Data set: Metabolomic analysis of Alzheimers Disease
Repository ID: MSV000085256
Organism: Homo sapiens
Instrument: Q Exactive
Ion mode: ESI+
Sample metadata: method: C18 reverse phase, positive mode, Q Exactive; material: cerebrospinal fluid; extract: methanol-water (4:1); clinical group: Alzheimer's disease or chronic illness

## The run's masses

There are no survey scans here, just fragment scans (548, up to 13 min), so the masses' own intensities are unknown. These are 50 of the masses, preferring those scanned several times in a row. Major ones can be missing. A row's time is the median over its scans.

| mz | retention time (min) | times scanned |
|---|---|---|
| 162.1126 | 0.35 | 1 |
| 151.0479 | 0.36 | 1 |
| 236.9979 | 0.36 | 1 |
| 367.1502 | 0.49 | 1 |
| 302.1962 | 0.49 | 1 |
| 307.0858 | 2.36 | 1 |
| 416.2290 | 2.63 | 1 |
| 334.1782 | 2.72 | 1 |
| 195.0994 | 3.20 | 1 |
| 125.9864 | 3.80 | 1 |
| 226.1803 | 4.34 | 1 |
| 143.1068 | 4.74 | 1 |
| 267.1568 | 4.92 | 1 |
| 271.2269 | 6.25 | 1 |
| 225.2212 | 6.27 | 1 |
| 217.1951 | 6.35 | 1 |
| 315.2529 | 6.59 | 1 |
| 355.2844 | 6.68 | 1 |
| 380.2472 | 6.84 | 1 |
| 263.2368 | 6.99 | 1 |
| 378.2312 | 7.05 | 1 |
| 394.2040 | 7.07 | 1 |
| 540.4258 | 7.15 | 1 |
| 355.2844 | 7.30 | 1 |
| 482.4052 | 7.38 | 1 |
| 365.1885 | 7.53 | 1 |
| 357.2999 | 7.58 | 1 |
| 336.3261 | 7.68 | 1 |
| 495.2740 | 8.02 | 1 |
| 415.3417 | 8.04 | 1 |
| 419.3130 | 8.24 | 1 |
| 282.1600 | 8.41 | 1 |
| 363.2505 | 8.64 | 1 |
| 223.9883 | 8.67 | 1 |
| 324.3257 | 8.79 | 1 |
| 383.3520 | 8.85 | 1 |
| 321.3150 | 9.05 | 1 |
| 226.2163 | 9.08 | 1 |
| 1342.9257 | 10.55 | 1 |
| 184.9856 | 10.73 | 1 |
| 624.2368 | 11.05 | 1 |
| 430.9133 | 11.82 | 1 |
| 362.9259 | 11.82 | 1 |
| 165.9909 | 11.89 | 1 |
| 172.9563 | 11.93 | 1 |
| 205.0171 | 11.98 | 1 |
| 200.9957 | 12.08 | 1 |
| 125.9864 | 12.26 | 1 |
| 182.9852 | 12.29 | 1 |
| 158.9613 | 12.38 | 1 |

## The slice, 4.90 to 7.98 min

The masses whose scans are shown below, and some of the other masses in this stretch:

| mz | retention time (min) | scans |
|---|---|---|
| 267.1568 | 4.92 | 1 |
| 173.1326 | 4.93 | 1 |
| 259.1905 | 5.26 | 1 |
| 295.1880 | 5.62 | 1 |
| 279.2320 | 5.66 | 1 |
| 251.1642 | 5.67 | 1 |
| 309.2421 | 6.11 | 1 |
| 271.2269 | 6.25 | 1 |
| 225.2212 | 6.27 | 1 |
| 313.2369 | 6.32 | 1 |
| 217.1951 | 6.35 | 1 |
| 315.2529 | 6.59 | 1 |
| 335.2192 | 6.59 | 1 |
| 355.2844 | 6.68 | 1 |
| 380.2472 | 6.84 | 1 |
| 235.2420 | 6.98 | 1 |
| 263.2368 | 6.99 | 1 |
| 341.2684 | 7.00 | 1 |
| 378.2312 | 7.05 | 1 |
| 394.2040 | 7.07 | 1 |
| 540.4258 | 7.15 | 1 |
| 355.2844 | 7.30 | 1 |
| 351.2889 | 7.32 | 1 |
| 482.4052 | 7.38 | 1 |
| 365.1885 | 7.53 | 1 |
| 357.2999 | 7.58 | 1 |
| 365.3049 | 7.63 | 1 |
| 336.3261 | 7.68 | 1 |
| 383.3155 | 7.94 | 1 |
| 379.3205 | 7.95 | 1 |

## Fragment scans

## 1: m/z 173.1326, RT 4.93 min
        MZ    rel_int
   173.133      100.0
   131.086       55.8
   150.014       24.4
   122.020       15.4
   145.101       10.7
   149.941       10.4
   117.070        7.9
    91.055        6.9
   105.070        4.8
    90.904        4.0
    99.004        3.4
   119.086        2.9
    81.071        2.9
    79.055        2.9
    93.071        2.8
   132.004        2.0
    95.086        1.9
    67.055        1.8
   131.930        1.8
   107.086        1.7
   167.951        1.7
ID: The ion is C13H17+.
Fragment ions: 79.055: C6H7+ (loss of C7H10); 81.071: C6H9+ (loss of C7H8); 91.055: C7H7+ (loss of C6H10); 93.071: C7H9+ (loss of C6H8); 105.070: C8H9+ (loss of C5H8); 117.070: C9H9+ (loss of C4H8); 119.086: C9H11+ (loss of C4H6); 131.086: C10H11+ (loss of C3H6); 145.101: C11H13+ (loss of C2H4); 173.133: precursor
Candidates for C13H18O [M+H-H2O]+, with the chance of each: 1,4,4-trimethyl-2,3-dihydronaphthalen-1-ol, CC1(C)CCC(C)(O)c2ccccc21 0.09; 2-(5,6,7,8-tetrahydronaphthalen-2-yl)propan-2-ol, CC(C)(O)c1ccc2c(c1)CCCC2 0.04; 2-(5,6,7,8-tetrahydronaphthalen-1-yl)propan-2-ol, CC(C)(O)c1cccc2c1CCCC2 0.03; something else 0.84

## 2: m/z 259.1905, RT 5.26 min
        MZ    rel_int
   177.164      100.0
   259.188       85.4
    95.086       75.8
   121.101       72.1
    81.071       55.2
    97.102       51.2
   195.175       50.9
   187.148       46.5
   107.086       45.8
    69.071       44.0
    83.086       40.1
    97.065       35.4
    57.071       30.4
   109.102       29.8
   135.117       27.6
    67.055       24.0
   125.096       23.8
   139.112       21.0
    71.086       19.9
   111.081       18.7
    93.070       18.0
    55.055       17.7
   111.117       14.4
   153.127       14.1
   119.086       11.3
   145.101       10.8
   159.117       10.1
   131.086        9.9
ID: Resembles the [M+H]+ spectrum of Brassylic acid (O=C(O)CCCCCCCCCCCC(=O)O, m/z 245.1747); the precursor differs by +CH2. 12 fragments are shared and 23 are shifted. So [M+H]+ of C14H26O4. Reads as one more CH2 (methylated form or homolog). The link is tentative.
Fragment ions: 55.055: C4H7+; 57.071: C4H9+; 67.055: C5H7+; 69.071: C5H9+; 71.086: C5H11+; 81.071: C6H9+; 83.086: C6H11+; 93.070: C7H9+; 95.086: C7H11+; 97.065: C6H9O+; 97.102: C7H13+; 107.086: C8H11+; 109.102: C8H13+; 111.081: C7H11O+; 111.117: C8H15+; 119.086: C9H11+; 121.101: C9H13+; 125.096: C8H13O+; 131.086: C10H11+; 135.117: C10H15+; 139.112: C9H15O+; 145.101: C11H13+; 153.127: C10H17O+; 177.164: C13H21+; 187.148: C14H19+; 195.175: C13H23O+ (loss of CH2O2 + H2O); 259.188: precursor

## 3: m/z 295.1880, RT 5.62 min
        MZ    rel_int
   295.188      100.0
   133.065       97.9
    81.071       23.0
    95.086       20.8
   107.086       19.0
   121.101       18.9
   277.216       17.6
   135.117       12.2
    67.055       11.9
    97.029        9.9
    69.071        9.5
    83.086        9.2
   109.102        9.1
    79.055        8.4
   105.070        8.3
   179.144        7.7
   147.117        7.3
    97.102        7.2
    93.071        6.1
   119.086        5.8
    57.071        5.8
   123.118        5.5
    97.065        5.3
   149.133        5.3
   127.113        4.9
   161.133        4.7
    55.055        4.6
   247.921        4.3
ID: C15H28NaO4+; most likely C15H28O4 as [M+Na]+. No structure assigned. Class: Fatty Acyls. Another ion of the same compound would help confirm this.
Fragment ions: 55.055: C4H7+; 57.071: C4H9+; 67.055: C5H7+; 69.071: C5H9+; 79.055: C6H7+; 81.071: C6H9+; 83.086: C6H11+; 93.071: C7H9+; 95.086: C7H11+; 97.029: C5H5O2+; 97.065: C6H9O+; 97.102: C7H13+; 105.070: C8H9+; 107.086: C8H11+; 109.102: C8H13+; 119.086: C9H11+; 121.101: C9H13+; 123.118: C9H15+; 133.065: C9H9O+; 135.117: C10H15+; 147.117: C11H15+; 149.133: C11H17+; 161.133: C12H17+; 179.144: C12H19O+; 295.188: precursor

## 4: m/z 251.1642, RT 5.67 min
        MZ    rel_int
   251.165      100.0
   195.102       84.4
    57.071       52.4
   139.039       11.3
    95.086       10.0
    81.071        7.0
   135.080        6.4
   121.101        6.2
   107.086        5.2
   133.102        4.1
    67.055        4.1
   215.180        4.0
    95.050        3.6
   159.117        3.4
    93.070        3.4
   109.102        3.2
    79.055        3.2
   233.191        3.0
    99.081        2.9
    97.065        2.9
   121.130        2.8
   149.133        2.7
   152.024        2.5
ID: C15H23O3+; most likely C15H22O3 as [M+H]+. No structure assigned.
Fragment ions: 57.071: C4H9+; 67.055: C5H7+; 81.071: C6H9+; 93.070: C7H9+; 95.050: C6H7O+; 95.086: C7H11+; 107.086: C8H11+; 121.101: C9H13+; 133.102: C10H13+; 135.080: C9H11O+; 139.039: C7H7O3+; 159.117: C12H15+ (loss of C3H8O3); 195.102: C11H15O3+ (loss of C4H8); 251.165: precursor
Candidates for C15H22O3 [M+H]+, with the chance of each: 3,5-Di-Tert-Butyl-4-Hydroxybenzoic Acid, CC(C)(C)c1cc(C(=O)O)cc(C(C)(C)C)c1O 0.15; something else 0.85

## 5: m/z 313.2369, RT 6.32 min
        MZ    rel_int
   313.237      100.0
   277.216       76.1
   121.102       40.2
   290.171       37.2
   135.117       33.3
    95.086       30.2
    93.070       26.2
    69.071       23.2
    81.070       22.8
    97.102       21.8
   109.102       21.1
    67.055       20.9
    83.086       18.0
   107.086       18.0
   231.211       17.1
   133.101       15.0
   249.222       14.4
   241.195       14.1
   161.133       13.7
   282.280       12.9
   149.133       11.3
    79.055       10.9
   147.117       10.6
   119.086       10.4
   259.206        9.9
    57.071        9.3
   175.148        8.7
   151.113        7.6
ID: The ion is C18H33O4+.
Fragment ions: 57.071: C4H9+; 67.055: C5H7+; 69.071: C5H9+; 79.055: C6H7+; 81.070: C6H9+; 83.086: C6H11+; 93.070: C7H9+; 95.086: C7H11+; 97.102: C7H13+; 107.086: C8H11+; 109.102: C8H13+; 119.086: C9H11+; 121.102: C9H13+; 133.101: C10H13+; 135.117: C10H15+; 147.117: C11H15+; 149.133: C11H17+; 151.113: C10H15O+; 161.133: C12H17+; 231.211: C17H27+; 241.195: C18H25+; 249.222: C17H29O+ (loss of CH2O2 + H2O); 259.206: C18H27O+ (loss of 3 H2O); 277.216: C18H29O2+ (loss of 2 H2O); 313.237: precursor

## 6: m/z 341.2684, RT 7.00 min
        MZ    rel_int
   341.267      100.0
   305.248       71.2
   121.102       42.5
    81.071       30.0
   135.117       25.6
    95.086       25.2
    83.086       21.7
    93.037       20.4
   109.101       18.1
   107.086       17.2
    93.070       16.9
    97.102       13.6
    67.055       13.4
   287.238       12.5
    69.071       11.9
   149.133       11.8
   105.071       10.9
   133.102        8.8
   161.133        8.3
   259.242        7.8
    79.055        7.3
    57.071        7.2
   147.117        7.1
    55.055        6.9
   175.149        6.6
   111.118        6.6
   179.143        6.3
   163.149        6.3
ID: Level 3: C20H36O4 | [M+H]+ | 11-deoxy Prostaglandin F1-beta or isomer | C1(O)CCC(C=CC(O)CCCCC)C1CCCCCCC(=O)O. Compound class: Fatty Acyls.
Fragment ions: 67.055: C5H7+; 69.071: C5H9+; 79.055: C6H7+; 81.071: C6H9+; 83.086: C6H11+; 93.070: C7H9+; 95.086: C7H11+; 97.102: C7H13+; 105.071: C8H9+; 107.086: C8H11+; 109.101: C8H13+; 121.102: C9H13+; 133.102: C10H13+; 135.117: C10H15+; 147.117: C11H15+; 149.133: C11H17+; 161.133: C12H17+; 163.149: C12H19+; 175.149: C13H19+; 287.238: C20H31O+ (loss of 3 H2O); 305.248: C20H33O2+ (loss of 2 H2O); 341.267: precursor

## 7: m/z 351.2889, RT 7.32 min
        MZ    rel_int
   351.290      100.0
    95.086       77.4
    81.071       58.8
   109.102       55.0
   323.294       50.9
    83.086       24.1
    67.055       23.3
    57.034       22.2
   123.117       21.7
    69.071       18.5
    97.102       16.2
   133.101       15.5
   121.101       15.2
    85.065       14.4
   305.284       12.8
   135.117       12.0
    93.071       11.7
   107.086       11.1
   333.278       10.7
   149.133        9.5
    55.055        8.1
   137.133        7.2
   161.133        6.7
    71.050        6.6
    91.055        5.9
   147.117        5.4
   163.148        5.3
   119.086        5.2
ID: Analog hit: MG 18:1 | [M+H-H2O]+ | delta +12.0000 | +C. (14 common, 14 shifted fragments) That gives C22H39O3+. The link is tentative.
Fragment ions: 55.055: C4H7+; 57.034: C3H5O+; 67.055: C5H7+; 69.071: C5H9+; 71.050: C4H7O+; 81.071: C6H9+; 83.086: C6H11+; 85.065: C5H9O+; 91.055: C7H7+; 93.071: C7H9+; 95.086: C7H11+; 97.102: C7H13+; 107.086: C8H11+; 109.102: C8H13+; 119.086: C9H11+; 121.101: C9H13+; 123.117: C9H15+; 133.101: C10H13+; 135.117: C10H15+; 137.133: C10H17+; 147.117: C11H15+; 149.133: C11H17+; 161.133: C12H17+; 163.148: C12H19+; 351.290: precursor

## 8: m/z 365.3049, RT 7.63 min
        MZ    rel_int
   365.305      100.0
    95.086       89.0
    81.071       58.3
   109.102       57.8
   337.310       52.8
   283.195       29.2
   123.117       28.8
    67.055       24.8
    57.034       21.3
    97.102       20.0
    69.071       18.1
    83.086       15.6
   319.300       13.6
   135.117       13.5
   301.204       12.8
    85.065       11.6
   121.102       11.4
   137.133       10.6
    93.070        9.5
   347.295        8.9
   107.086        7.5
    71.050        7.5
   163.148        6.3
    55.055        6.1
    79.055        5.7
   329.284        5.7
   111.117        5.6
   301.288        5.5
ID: Level 3: related to FA 20:3, with +C3H6O (+58.0419 Da). 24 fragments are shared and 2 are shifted. Ion C23H41O3+, neutral C23H40O3. The link is tentative.
Fragment ions: 55.055: C4H7+; 67.055: C5H7+; 69.071: C5H9+; 79.055: C6H7+; 81.071: C6H9+; 83.086: C6H11+; 93.070: C7H9+; 95.086: C7H11+; 97.102: C7H13+; 107.086: C8H11+; 109.102: C8H13+; 111.117: C8H15+; 121.102: C9H13+; 123.117: C9H15+; 135.117: C10H15+; 137.133: C10H17+; 347.295: C23H39O2+ (loss of H2O); 365.305: precursor

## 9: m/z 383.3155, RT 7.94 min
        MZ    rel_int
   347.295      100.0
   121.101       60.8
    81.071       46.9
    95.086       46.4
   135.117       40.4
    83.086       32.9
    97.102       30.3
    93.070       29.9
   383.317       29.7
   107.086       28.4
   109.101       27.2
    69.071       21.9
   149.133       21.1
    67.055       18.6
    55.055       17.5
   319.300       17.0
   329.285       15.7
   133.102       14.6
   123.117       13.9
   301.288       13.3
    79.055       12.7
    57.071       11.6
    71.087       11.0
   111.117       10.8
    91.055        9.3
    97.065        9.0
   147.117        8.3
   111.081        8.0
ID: The ion is C23H43O4+.
Fragment ions: 55.055: C4H7+; 57.071: C4H9+; 67.055: C5H7+; 69.071: C5H9+; 71.087: C5H11+; 79.055: C6H7+; 81.071: C6H9+; 83.086: C6H11+; 91.055: C7H7+; 93.070: C7H9+; 95.086: C7H11+; 97.065: C6H9O+; 97.102: C7H13+; 107.086: C8H11+; 109.101: C8H13+; 111.081: C7H11O+; 111.117: C8H15+; 121.101: C9H13+; 123.117: C9H15+; 133.102: C10H13+; 135.117: C10H15+; 147.117: C11H15+; 149.133: C11H17+; 329.285: C23H37O+ (loss of 3 H2O); 347.295: C23H39O2+ (loss of 2 H2O); 383.317: precursor
Candidates for C23H44O5 [M+H-H2O]+, with the chance of each: 12-hydroxytricosanedioic acid, O=C(O)CCCCCCCCCCC(O)CCCCCCCCCCC(=O)O 0.04; something else 0.96

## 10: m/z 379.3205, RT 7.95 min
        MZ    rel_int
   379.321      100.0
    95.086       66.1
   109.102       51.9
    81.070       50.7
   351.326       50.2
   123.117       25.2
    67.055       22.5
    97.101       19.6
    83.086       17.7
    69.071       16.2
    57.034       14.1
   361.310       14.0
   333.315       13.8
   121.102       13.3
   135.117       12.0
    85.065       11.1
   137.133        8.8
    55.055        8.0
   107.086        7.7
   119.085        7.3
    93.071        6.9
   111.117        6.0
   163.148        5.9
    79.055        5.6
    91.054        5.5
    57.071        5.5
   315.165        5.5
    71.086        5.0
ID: The ion is C24H43O3+.
Fragment ions: 55.055: C4H7+; 57.034: C3H5O+; 57.071: C4H9+; 67.055: C5H7+; 69.071: C5H9+; 71.086: C5H11+; 79.055: C6H7+; 81.070: C6H9+; 83.086: C6H11+; 85.065: C5H9O+; 91.054: C7H7+; 93.071: C7H9+; 95.086: C7H11+; 97.101: C7H13+; 107.086: C8H11+; 109.102: C8H13+; 111.117: C8H15+; 119.085: C9H11+; 121.102: C9H13+; 123.117: C9H15+; 135.117: C10H15+; 137.133: C10H17+; 163.148: C12H19+; 379.321: precursor

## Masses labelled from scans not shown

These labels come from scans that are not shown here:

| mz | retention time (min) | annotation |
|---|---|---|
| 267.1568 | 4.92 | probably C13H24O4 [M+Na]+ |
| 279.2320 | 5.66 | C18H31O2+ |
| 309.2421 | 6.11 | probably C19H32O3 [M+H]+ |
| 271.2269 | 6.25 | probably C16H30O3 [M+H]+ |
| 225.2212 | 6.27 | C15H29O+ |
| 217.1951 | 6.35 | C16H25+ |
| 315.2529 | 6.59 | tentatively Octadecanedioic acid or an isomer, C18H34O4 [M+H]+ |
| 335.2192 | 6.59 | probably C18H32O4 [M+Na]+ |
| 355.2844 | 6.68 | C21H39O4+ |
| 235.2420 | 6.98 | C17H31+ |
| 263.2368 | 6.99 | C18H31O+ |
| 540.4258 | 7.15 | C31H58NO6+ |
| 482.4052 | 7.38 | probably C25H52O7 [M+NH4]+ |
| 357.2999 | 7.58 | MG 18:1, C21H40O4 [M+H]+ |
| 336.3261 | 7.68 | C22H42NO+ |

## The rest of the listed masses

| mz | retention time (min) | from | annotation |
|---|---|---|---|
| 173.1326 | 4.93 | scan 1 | C13H17+ |
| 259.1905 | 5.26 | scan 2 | probably C14H26O4 [M+H]+ |
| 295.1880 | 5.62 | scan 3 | probably C15H28O4 [M+Na]+ |
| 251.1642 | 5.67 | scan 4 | probably C15H22O3 [M+H]+ |
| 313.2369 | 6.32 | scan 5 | C18H33O4+ |
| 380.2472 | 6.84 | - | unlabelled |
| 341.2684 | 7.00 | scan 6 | tentatively 11-deoxy Prostaglandin F1-beta or an isomer, C20H36O4 [M+H]+, though it lies in a PEG-type series |
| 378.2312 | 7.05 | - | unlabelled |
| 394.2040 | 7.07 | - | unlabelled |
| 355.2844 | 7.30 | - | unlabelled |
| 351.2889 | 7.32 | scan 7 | C22H39O3+ |
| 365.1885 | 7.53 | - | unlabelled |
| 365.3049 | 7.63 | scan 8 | C23H41O3+ |
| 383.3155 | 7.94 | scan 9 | C23H43O4+ |
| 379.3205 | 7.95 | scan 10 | C24H43O3+ |